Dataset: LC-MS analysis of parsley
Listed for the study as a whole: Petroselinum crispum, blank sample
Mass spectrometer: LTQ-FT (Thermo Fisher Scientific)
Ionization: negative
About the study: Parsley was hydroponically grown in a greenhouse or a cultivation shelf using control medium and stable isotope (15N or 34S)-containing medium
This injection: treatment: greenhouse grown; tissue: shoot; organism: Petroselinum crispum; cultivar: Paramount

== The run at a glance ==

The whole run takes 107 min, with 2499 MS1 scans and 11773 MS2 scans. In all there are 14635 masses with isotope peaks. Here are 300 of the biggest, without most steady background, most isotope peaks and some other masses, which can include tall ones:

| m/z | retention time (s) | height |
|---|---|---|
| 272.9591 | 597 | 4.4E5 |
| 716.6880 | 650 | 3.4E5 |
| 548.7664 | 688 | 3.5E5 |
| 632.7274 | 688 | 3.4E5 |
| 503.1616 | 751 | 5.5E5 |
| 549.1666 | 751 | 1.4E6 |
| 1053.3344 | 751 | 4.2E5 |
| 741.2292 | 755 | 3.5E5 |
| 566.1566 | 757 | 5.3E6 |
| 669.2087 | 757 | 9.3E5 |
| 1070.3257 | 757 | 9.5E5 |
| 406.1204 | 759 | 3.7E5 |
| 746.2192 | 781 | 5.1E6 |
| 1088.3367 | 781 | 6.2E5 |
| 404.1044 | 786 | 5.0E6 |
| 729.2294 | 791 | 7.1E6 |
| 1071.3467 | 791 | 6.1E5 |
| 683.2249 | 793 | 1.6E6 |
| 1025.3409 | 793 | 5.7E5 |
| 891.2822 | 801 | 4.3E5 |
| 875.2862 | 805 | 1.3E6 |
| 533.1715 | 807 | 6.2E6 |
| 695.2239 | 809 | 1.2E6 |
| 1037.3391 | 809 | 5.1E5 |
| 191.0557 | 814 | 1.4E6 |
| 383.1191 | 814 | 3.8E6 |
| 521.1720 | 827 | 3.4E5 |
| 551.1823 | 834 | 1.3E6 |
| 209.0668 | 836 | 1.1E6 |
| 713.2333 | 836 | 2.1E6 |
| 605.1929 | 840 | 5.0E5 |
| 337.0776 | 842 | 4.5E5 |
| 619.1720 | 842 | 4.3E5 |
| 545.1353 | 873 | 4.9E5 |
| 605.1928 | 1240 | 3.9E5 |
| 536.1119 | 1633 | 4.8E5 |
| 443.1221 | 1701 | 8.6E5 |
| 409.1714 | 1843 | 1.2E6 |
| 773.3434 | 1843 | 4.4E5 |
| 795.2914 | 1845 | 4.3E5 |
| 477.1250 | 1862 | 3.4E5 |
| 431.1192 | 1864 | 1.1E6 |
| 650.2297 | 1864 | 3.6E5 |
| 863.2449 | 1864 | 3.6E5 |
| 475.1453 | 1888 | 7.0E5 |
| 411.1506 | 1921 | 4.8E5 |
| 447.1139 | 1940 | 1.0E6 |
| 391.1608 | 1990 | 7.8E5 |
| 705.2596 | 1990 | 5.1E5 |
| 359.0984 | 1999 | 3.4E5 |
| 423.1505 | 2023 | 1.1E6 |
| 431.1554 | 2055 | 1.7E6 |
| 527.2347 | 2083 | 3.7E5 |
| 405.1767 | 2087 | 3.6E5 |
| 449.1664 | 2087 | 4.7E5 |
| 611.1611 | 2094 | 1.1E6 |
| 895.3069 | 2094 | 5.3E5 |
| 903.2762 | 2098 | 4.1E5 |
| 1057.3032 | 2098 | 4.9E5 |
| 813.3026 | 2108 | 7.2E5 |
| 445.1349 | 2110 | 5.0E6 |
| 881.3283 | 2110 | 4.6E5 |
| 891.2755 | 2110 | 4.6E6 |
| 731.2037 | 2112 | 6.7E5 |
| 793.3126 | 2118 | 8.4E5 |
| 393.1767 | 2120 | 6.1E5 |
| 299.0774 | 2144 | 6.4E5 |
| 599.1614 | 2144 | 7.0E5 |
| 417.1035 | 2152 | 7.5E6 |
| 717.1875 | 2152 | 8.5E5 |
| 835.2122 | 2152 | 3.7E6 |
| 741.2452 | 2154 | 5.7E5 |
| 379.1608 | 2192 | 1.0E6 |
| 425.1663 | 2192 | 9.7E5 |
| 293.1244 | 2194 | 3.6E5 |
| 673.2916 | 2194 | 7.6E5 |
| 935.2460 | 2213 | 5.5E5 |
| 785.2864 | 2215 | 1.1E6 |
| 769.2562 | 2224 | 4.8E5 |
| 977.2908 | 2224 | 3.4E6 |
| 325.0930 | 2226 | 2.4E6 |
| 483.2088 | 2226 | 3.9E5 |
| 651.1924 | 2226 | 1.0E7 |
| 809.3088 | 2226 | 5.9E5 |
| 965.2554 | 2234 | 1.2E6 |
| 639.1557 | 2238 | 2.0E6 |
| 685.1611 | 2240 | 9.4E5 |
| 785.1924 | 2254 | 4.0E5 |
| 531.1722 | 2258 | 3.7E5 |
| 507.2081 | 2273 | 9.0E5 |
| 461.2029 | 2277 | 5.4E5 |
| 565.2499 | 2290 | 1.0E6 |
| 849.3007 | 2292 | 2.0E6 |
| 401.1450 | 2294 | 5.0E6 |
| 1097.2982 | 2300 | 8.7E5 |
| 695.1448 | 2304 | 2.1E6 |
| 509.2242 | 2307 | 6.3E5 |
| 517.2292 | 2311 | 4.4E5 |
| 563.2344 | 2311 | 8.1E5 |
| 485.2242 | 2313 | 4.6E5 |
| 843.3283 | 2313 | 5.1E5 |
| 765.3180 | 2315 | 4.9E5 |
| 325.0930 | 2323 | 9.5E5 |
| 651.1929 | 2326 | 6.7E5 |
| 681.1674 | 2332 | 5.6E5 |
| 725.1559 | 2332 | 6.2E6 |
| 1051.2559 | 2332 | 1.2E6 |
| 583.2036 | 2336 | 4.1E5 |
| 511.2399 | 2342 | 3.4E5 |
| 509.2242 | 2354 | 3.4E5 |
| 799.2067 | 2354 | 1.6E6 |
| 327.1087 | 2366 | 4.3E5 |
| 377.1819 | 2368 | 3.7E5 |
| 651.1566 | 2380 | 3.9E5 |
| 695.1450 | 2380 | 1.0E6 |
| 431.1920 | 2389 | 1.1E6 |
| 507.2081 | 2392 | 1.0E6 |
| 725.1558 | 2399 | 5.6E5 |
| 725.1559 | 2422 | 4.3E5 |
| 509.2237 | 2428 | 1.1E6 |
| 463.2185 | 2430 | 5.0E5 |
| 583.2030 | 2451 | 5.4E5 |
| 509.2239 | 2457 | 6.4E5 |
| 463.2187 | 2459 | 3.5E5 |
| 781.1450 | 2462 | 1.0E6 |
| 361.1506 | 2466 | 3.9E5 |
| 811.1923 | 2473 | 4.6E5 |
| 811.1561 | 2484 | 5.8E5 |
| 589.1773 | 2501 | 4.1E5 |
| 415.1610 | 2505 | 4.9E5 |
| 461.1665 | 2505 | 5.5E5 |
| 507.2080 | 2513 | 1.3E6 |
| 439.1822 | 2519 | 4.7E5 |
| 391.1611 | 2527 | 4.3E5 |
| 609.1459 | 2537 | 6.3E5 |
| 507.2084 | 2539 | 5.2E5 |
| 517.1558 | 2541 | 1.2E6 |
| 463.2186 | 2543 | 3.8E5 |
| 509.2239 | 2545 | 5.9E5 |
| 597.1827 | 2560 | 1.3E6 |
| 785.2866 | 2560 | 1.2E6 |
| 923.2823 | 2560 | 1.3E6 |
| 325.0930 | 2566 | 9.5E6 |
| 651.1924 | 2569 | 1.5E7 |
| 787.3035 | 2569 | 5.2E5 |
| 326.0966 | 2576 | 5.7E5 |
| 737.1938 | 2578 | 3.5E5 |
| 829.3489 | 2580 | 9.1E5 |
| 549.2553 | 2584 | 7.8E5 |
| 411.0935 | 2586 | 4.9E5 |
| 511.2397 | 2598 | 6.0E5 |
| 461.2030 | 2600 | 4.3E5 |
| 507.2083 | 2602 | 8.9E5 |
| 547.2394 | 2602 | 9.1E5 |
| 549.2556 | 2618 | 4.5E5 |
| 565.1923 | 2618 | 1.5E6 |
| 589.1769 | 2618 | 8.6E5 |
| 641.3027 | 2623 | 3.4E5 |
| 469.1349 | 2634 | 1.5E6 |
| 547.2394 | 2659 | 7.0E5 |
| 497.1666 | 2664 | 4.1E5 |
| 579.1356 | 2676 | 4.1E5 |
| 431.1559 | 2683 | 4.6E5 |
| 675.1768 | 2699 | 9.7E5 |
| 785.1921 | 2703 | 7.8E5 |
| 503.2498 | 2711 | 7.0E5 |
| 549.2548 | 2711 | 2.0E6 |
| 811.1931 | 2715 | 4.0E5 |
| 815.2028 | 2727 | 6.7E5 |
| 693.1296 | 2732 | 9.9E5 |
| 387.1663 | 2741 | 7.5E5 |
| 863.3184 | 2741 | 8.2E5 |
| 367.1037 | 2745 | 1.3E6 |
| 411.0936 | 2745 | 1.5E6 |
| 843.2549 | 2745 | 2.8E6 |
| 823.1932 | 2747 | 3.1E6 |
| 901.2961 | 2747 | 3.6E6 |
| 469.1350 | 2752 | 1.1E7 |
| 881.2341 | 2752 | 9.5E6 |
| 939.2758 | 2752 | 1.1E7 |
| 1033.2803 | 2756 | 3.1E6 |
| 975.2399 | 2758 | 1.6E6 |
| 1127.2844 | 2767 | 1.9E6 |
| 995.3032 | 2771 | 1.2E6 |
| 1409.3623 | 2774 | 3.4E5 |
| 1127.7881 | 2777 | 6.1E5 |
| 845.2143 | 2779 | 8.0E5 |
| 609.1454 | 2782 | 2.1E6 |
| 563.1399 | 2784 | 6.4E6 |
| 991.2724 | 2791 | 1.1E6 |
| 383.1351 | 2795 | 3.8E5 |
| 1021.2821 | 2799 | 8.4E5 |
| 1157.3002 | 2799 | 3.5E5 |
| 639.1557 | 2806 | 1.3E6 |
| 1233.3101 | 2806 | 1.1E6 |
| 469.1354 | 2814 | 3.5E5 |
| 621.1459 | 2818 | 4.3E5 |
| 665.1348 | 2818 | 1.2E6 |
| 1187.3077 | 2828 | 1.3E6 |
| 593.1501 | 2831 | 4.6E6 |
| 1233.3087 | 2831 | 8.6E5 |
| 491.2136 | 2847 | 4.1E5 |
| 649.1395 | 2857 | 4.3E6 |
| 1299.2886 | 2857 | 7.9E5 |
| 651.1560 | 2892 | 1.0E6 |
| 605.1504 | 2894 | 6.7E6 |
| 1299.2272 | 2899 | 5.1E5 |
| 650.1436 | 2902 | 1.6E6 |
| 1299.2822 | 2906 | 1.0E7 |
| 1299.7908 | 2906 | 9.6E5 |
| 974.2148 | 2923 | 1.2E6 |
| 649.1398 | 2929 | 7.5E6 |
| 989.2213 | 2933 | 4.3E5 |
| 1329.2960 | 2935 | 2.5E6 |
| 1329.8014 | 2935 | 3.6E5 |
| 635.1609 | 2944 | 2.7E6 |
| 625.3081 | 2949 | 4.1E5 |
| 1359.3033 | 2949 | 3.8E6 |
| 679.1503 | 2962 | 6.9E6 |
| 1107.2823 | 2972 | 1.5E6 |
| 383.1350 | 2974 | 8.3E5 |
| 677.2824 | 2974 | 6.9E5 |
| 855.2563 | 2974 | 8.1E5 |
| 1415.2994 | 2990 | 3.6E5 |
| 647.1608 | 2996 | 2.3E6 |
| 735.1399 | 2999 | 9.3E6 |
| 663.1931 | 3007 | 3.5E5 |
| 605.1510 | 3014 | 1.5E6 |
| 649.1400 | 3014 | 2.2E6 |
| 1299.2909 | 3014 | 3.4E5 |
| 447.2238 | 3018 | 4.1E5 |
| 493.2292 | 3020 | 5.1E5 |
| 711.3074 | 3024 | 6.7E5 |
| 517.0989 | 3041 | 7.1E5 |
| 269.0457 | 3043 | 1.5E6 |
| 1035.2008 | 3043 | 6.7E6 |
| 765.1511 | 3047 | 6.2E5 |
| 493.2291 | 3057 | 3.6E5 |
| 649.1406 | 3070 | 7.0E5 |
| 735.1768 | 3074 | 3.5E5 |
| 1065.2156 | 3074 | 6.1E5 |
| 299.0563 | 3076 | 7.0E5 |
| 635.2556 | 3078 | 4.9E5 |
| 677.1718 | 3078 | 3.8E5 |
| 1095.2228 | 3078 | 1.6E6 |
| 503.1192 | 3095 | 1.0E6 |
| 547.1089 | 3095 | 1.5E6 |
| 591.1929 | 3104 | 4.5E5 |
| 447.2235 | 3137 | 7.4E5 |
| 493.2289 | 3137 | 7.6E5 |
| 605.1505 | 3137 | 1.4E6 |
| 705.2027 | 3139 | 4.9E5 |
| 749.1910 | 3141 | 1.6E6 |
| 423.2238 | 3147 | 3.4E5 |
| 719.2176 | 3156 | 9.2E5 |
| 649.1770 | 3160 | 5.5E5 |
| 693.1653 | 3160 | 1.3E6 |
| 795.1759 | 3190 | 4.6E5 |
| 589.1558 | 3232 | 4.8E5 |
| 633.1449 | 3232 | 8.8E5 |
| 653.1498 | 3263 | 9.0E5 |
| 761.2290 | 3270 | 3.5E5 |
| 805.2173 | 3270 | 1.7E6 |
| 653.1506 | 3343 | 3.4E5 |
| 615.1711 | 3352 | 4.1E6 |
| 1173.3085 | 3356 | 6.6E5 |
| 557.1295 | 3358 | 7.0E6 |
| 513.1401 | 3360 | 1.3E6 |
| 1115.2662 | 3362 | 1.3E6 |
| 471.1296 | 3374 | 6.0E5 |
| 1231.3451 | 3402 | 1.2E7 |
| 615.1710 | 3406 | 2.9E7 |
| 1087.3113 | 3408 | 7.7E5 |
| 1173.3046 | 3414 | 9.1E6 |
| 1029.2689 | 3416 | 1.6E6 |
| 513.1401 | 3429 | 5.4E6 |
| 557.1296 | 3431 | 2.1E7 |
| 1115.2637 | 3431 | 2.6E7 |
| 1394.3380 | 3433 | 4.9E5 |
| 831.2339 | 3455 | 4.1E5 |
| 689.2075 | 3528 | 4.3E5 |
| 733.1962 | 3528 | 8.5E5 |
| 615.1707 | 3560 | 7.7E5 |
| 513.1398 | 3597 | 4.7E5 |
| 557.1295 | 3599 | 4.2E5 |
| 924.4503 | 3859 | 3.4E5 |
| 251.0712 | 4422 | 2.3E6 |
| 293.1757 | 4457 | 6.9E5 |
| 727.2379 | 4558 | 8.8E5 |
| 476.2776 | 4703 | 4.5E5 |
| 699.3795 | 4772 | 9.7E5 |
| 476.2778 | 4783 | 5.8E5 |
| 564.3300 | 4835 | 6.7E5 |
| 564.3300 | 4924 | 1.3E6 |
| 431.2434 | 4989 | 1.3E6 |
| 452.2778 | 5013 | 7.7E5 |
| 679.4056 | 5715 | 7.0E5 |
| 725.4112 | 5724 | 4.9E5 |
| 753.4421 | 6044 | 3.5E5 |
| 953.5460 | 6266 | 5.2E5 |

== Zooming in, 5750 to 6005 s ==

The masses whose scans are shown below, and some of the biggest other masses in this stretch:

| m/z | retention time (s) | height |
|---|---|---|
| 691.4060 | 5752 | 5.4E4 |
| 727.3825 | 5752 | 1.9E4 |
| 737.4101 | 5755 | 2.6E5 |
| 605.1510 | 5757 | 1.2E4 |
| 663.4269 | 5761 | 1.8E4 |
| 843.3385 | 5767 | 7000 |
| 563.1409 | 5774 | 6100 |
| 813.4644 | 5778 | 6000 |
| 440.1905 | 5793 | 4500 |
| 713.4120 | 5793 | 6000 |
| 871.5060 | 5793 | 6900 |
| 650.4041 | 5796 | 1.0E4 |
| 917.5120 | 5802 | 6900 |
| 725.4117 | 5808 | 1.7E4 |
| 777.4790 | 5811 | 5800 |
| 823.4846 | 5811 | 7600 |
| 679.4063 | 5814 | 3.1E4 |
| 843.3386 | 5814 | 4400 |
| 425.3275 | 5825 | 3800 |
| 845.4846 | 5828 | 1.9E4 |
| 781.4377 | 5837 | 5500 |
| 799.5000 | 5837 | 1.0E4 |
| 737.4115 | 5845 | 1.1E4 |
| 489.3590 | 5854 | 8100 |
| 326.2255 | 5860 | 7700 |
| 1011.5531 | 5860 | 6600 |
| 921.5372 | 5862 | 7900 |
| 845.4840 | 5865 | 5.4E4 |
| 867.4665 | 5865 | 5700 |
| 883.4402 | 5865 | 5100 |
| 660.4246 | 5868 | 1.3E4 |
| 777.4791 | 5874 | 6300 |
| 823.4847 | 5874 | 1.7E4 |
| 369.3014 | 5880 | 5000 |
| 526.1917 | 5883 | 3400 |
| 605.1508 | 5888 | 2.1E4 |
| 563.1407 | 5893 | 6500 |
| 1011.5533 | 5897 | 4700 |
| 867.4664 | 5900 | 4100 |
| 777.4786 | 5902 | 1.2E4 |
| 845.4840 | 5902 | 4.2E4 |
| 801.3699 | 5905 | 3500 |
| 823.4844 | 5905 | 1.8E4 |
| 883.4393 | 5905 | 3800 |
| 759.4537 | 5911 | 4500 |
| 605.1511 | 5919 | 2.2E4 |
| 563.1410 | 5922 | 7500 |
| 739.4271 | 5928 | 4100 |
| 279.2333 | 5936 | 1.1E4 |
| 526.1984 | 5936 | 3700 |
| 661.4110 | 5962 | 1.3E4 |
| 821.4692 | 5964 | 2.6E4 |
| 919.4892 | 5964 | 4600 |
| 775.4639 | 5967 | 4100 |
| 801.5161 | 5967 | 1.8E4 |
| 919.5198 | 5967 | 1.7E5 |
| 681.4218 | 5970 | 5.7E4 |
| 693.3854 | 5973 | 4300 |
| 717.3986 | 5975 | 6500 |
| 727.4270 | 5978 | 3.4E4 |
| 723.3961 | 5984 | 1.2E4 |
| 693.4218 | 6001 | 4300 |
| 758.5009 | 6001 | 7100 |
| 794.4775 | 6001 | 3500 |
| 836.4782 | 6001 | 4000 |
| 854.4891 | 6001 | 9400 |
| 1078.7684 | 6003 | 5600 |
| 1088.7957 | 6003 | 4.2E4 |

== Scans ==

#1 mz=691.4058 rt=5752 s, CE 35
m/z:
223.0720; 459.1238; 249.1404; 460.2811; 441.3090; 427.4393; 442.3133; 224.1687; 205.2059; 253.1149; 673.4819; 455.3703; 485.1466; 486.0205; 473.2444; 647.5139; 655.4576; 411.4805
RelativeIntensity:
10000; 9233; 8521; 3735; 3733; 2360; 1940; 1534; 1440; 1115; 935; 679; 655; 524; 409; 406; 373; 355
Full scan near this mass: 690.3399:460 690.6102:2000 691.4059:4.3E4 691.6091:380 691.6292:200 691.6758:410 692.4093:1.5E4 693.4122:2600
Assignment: Tentative composition C38H59O11-. This scan alone may not settle the call. Much of the strong signal is not assigned to this ion.

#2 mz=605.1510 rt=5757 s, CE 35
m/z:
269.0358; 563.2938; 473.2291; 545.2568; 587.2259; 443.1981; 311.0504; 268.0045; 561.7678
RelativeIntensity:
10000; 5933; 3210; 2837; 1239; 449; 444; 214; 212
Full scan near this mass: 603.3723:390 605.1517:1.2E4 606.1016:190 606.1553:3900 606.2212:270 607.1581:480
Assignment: Tentative composition C28H29O15-. This scan alone may not settle the call. Much of the strong signal is not assigned to this ion.

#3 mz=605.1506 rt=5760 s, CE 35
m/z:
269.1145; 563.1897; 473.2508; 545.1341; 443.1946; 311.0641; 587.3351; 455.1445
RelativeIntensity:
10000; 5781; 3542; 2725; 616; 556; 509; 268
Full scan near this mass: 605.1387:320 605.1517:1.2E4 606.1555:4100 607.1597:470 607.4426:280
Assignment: Tentative composition C28H29O15-. This scan alone may not settle the call. Much of the strong signal is not assigned to this ion.

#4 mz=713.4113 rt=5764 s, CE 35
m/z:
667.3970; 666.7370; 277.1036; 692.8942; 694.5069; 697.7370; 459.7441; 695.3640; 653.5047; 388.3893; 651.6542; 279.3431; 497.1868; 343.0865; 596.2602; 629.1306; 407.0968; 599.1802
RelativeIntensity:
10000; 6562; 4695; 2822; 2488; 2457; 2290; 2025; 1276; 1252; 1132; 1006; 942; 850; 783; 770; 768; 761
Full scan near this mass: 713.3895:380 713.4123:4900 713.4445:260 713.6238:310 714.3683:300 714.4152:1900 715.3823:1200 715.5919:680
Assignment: Tentative composition C37H61O13-. Much of the strong signal is not assigned to this ion.

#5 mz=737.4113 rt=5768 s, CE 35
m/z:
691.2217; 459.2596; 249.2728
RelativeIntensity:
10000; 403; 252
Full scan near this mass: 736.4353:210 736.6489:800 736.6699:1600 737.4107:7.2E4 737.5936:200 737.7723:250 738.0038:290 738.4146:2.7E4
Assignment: This mass peaks at the same time as that of scan 1, and together they fit one molecule, C38H60O11, as [M-H]- there and [M+HCOO]- here. So this ion is probably C39H61O13-.

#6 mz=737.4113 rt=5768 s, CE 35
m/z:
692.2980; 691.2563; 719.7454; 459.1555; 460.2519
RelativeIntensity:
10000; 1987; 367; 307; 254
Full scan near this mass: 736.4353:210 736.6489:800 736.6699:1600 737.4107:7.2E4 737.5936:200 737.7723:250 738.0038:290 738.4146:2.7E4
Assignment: This mass peaks at the same time as that of scan 1, and the two masses fit one molecule, C38H60O11, as [M-H]- there and [M+HCOO]- here. So this ion is probably C39H61O13-.

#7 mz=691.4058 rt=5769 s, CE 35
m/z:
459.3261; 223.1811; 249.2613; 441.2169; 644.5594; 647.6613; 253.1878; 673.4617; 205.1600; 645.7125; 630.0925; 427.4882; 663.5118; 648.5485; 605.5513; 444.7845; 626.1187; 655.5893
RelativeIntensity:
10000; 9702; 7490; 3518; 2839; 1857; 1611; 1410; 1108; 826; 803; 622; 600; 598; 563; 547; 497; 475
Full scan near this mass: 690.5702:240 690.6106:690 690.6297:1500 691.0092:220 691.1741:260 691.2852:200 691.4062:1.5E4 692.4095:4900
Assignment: Tentative composition C38H59O11-. This scan alone may not settle the call. Much of the strong signal is not assigned to this ion.

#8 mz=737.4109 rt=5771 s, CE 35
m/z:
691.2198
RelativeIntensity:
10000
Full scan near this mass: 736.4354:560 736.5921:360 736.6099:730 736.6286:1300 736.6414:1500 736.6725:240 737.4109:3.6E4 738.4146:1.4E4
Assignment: This mass peaks at the same time as that of scan 1, and the two masses fit one molecule, C38H60O11, as [M-H]- there and [M+HCOO]- here. So this ion is probably C39H61O13-.

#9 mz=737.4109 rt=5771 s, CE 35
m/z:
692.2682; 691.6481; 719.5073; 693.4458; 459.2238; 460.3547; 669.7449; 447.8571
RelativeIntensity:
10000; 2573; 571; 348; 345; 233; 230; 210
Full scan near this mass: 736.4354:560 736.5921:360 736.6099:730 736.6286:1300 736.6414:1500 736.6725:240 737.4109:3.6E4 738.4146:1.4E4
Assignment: This mass peaks at the same time as that of scan 1, and the two masses fit one molecule, C38H60O11, as [M-H]- there and [M+HCOO]- here. The ion is then C39H61O13-.

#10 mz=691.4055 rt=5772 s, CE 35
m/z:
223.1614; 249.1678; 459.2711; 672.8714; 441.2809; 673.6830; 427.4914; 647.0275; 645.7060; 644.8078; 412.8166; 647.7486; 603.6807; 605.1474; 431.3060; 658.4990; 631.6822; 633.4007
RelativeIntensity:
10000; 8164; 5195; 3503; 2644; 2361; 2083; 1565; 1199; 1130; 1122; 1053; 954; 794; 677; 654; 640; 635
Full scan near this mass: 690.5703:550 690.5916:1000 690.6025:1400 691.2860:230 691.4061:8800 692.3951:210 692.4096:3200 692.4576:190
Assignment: Tentative composition C38H59O11-. This scan alone may not settle the call. Much of the strong signal is not assigned to this ion.

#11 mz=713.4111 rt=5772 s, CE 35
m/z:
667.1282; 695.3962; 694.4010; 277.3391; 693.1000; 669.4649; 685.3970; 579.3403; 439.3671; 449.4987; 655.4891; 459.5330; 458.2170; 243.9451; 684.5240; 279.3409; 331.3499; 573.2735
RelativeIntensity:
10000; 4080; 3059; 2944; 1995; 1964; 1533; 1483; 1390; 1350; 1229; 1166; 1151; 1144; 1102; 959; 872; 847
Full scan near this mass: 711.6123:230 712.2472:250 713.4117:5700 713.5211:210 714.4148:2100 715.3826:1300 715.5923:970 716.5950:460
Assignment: Tentative composition C37H61O13-. This scan alone may not settle the call. Much of the strong signal is not assigned to this ion.

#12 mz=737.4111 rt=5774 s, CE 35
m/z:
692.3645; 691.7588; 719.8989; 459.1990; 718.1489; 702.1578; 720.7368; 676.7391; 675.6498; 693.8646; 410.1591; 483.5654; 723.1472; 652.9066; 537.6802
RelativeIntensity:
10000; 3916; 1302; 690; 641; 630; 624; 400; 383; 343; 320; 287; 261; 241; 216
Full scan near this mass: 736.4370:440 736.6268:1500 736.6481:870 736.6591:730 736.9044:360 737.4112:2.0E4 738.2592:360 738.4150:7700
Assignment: This mass peaks at the same time as that of scan 1, and the two masses fit one molecule, C38H60O11, as [M-H]- there and [M+HCOO]- here. That would make the ion C39H61O13-.

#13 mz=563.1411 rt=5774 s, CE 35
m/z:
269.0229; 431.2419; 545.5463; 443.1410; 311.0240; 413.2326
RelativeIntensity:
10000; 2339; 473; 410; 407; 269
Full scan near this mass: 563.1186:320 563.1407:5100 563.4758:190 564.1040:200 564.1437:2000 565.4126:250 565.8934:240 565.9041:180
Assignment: Tentative composition C26H27O14-. This scan alone may not settle the call.

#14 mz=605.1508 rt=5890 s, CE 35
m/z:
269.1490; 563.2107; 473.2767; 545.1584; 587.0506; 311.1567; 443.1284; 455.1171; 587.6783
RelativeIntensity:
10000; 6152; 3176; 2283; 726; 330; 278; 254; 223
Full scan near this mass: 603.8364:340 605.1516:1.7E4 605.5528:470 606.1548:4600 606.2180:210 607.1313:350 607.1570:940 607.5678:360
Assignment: Tentative composition C28H29O15-. This scan alone may not settle the call. Much of the strong signal is not assigned to this ion.

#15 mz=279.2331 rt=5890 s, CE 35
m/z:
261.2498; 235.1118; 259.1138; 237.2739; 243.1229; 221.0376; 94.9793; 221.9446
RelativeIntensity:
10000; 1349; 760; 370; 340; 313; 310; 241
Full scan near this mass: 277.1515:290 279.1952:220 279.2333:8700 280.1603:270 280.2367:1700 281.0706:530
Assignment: Tentative composition C18H31O2-. Much of the strong signal is not assigned to this ion.

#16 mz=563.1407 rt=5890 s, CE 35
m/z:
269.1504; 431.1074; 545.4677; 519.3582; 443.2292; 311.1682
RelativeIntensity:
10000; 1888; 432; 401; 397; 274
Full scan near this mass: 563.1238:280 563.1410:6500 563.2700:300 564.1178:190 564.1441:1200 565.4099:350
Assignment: Ion formula C26H27O14-; adduct and structure open. This scan alone may not settle the call. Much of the strong signal is not assigned to this ion.

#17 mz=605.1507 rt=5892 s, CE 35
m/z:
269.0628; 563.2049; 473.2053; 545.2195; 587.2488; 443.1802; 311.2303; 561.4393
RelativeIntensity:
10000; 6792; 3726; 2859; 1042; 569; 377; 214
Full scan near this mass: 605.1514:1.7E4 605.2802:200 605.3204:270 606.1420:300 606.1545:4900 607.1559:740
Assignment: Tentative composition C28H29O15-. This scan alone may not settle the call. Much of the strong signal is not assigned to this ion.

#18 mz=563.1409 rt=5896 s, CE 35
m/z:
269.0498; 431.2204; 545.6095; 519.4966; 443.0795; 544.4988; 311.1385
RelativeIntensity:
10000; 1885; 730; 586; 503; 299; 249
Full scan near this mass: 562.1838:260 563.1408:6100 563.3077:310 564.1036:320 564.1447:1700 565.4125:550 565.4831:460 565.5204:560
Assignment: Ion formula C26H27O14-; adduct and structure open. This scan alone may not settle the call.

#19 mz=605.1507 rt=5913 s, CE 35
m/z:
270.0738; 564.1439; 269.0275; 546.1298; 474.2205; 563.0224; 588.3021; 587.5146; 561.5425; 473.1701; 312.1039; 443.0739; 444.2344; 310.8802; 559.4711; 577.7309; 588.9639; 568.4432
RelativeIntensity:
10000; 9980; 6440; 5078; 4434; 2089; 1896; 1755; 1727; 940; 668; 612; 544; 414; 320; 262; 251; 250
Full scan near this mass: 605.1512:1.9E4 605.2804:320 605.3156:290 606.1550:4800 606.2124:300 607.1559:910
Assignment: Tentative composition C28H29O15-. This scan alone may not settle the call. Much of the strong signal is not assigned to this ion.

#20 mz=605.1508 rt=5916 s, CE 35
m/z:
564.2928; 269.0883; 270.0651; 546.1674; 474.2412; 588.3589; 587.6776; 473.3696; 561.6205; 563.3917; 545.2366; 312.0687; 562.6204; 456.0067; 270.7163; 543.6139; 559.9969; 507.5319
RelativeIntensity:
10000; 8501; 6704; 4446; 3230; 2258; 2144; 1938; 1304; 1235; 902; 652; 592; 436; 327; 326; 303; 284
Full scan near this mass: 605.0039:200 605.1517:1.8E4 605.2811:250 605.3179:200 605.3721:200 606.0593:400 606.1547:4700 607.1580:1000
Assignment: Tentative composition C28H29O15-. Much of the strong signal is not assigned to this ion.

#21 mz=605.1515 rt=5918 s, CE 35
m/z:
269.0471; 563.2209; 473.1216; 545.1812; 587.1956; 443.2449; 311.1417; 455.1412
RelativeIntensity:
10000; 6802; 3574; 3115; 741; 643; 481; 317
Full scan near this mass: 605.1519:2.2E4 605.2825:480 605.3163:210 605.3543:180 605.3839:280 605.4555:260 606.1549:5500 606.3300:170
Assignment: Tentative composition C28H29O15-. This scan alone may not settle the call.

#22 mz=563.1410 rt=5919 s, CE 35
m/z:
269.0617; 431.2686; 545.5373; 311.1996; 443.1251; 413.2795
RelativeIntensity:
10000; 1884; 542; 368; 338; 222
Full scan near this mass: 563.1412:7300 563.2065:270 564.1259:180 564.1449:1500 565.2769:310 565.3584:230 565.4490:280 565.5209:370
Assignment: Tentative composition C26H27O14-.

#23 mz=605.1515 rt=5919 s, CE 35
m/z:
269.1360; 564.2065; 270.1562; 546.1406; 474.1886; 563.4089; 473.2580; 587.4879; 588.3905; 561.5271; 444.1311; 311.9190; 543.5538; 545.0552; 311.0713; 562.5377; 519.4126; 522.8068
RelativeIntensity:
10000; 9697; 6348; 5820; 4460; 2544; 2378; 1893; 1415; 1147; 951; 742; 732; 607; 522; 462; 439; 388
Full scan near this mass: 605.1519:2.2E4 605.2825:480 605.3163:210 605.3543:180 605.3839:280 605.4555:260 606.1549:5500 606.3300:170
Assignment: Tentative composition C28H29O15-. This scan alone may not settle the call. Much of the strong signal is not assigned to this ion.

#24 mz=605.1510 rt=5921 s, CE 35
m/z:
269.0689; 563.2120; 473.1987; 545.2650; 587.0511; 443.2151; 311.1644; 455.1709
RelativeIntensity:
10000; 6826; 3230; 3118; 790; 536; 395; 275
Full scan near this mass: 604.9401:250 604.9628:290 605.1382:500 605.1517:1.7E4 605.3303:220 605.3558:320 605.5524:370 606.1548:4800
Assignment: Tentative composition C28H29O15-. Much of the strong signal is not assigned to this ion.

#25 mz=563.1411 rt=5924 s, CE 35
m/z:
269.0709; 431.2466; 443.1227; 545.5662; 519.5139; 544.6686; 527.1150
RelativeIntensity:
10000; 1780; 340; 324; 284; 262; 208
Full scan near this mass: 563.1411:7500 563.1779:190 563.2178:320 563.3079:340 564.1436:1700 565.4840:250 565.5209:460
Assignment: Ion formula C26H27O14-; adduct and structure open. This scan alone may not settle the call. Much of the strong signal is not assigned to this ion.

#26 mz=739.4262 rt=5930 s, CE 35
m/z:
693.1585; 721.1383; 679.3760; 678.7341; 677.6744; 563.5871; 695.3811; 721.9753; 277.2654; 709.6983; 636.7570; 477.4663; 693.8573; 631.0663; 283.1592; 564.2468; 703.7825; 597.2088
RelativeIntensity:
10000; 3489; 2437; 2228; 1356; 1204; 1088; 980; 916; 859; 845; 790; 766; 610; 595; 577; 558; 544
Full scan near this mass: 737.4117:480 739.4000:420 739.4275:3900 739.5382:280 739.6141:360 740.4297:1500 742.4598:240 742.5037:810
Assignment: Tentative composition C39H63O13-. Much of the strong signal is not assigned to this ion.

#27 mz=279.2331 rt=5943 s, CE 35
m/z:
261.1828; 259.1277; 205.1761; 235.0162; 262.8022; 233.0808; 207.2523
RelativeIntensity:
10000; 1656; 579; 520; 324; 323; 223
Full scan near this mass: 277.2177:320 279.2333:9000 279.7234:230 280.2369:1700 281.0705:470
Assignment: Tentative composition C18H31O2-. Much of the strong signal is not assigned to this ion.

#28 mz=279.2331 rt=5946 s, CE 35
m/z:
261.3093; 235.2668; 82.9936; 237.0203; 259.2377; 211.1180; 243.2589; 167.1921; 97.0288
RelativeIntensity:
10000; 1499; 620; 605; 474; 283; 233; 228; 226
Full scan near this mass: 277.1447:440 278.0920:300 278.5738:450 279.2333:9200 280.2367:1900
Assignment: Tentative composition C18H31O2-. This scan alone may not settle the call. Much of the strong signal is not assigned to this ion.

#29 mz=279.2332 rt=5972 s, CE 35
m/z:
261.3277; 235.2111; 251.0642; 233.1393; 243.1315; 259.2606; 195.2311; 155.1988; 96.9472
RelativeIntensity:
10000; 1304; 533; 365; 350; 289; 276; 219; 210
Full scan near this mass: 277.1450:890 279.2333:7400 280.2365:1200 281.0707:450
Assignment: Tentative composition C18H31O2-. This scan alone may not settle the call. Much of the strong signal is not assigned to this ion.

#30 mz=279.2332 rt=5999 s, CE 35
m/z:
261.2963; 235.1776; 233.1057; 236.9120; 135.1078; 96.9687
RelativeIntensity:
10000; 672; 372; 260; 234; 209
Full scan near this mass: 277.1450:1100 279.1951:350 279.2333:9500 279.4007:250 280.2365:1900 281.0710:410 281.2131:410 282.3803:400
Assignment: Tentative composition C18H31O2-. Much of the strong signal is not assigned to this ion.

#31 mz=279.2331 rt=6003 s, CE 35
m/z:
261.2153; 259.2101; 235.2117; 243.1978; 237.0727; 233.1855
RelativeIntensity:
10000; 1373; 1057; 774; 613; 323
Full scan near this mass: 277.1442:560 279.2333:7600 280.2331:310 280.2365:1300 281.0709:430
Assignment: Tentative composition C18H31O2-. This scan alone may not settle the call. Much of the strong signal is not assigned to this ion.

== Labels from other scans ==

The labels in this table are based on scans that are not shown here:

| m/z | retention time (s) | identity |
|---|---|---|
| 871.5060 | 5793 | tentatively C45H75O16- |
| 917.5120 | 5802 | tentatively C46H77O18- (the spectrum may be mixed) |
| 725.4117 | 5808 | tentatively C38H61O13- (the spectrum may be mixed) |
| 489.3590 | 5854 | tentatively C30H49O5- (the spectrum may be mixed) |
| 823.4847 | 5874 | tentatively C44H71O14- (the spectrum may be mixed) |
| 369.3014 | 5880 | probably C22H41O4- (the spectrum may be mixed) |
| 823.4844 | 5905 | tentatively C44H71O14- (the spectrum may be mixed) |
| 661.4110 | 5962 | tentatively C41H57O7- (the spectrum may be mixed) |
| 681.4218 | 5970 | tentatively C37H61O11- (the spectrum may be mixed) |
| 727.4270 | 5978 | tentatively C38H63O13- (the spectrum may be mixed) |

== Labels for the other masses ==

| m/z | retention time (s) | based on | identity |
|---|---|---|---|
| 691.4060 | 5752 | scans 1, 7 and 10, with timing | probably [M-H]- of the molecule that gives 737.4101 (tentatively C38H60O11) |
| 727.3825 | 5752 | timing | probably [M+Cl]- of the molecule that gives 737.4101 (tentatively C38H60O11) |
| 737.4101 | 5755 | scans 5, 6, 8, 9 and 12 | tentatively C39H61O13- (the spectrum may be mixed), which with 691.4060 and 727.3825 fits [M+HCOO]- of C38H60O11 |
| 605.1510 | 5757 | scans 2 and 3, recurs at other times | tentatively C28H29O15- (the spectrum may be mixed) (perhaps background, or a peak's tail) |
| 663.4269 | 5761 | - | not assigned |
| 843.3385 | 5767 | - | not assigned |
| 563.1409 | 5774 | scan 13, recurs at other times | tentatively C26H27O14- (perhaps background, or a peak's tail) |
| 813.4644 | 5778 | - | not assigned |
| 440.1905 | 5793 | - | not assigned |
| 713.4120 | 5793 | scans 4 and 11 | tentatively C37H61O13- (the spectrum may be mixed) |
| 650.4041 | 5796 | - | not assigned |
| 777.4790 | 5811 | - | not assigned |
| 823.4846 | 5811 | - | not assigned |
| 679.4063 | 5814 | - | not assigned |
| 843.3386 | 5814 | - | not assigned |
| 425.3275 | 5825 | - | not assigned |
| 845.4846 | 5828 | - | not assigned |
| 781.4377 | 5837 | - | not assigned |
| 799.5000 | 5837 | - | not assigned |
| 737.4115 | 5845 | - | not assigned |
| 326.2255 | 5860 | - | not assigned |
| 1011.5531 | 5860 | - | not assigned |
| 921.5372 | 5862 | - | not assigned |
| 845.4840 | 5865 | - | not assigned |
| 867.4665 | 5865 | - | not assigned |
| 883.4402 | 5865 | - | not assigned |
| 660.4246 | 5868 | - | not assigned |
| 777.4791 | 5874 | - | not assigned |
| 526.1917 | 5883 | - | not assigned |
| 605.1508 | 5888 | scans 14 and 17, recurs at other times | tentatively C28H29O15- (the spectrum may be mixed) (perhaps background, or a peak's tail) |
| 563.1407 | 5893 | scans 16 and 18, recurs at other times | probably C26H27O14- (the spectrum may be mixed) (perhaps background, or a peak's tail) |
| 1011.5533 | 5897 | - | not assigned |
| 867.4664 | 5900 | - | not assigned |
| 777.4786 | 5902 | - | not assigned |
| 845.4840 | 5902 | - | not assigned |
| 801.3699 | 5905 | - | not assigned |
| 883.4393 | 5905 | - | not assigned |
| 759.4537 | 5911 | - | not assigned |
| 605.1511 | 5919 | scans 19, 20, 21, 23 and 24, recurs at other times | tentatively C28H29O15- (the spectrum may be mixed) (perhaps background, or a peak's tail) |
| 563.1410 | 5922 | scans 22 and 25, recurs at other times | tentatively C26H27O14- (perhaps background, or a peak's tail) |
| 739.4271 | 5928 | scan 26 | tentatively C39H63O13- (the spectrum may be mixed) |
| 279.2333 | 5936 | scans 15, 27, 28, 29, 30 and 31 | tentatively C18H31O2- (the spectrum may be mixed) |
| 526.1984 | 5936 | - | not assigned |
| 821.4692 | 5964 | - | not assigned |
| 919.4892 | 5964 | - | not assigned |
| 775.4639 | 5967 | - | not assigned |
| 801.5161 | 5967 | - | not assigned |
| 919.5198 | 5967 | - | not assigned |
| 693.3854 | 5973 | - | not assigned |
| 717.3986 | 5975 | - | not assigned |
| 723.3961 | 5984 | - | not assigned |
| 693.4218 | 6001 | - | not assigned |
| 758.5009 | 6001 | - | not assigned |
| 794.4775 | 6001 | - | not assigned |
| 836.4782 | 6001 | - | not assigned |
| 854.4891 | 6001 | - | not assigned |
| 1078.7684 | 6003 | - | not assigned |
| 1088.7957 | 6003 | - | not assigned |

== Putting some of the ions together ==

- At 5755 s, 3 masses probably come from one molecule, C38H60O11: 737.4101 [M+HCOO]-, 691.4060 [M-H]- and 727.3825 [M+Cl]-.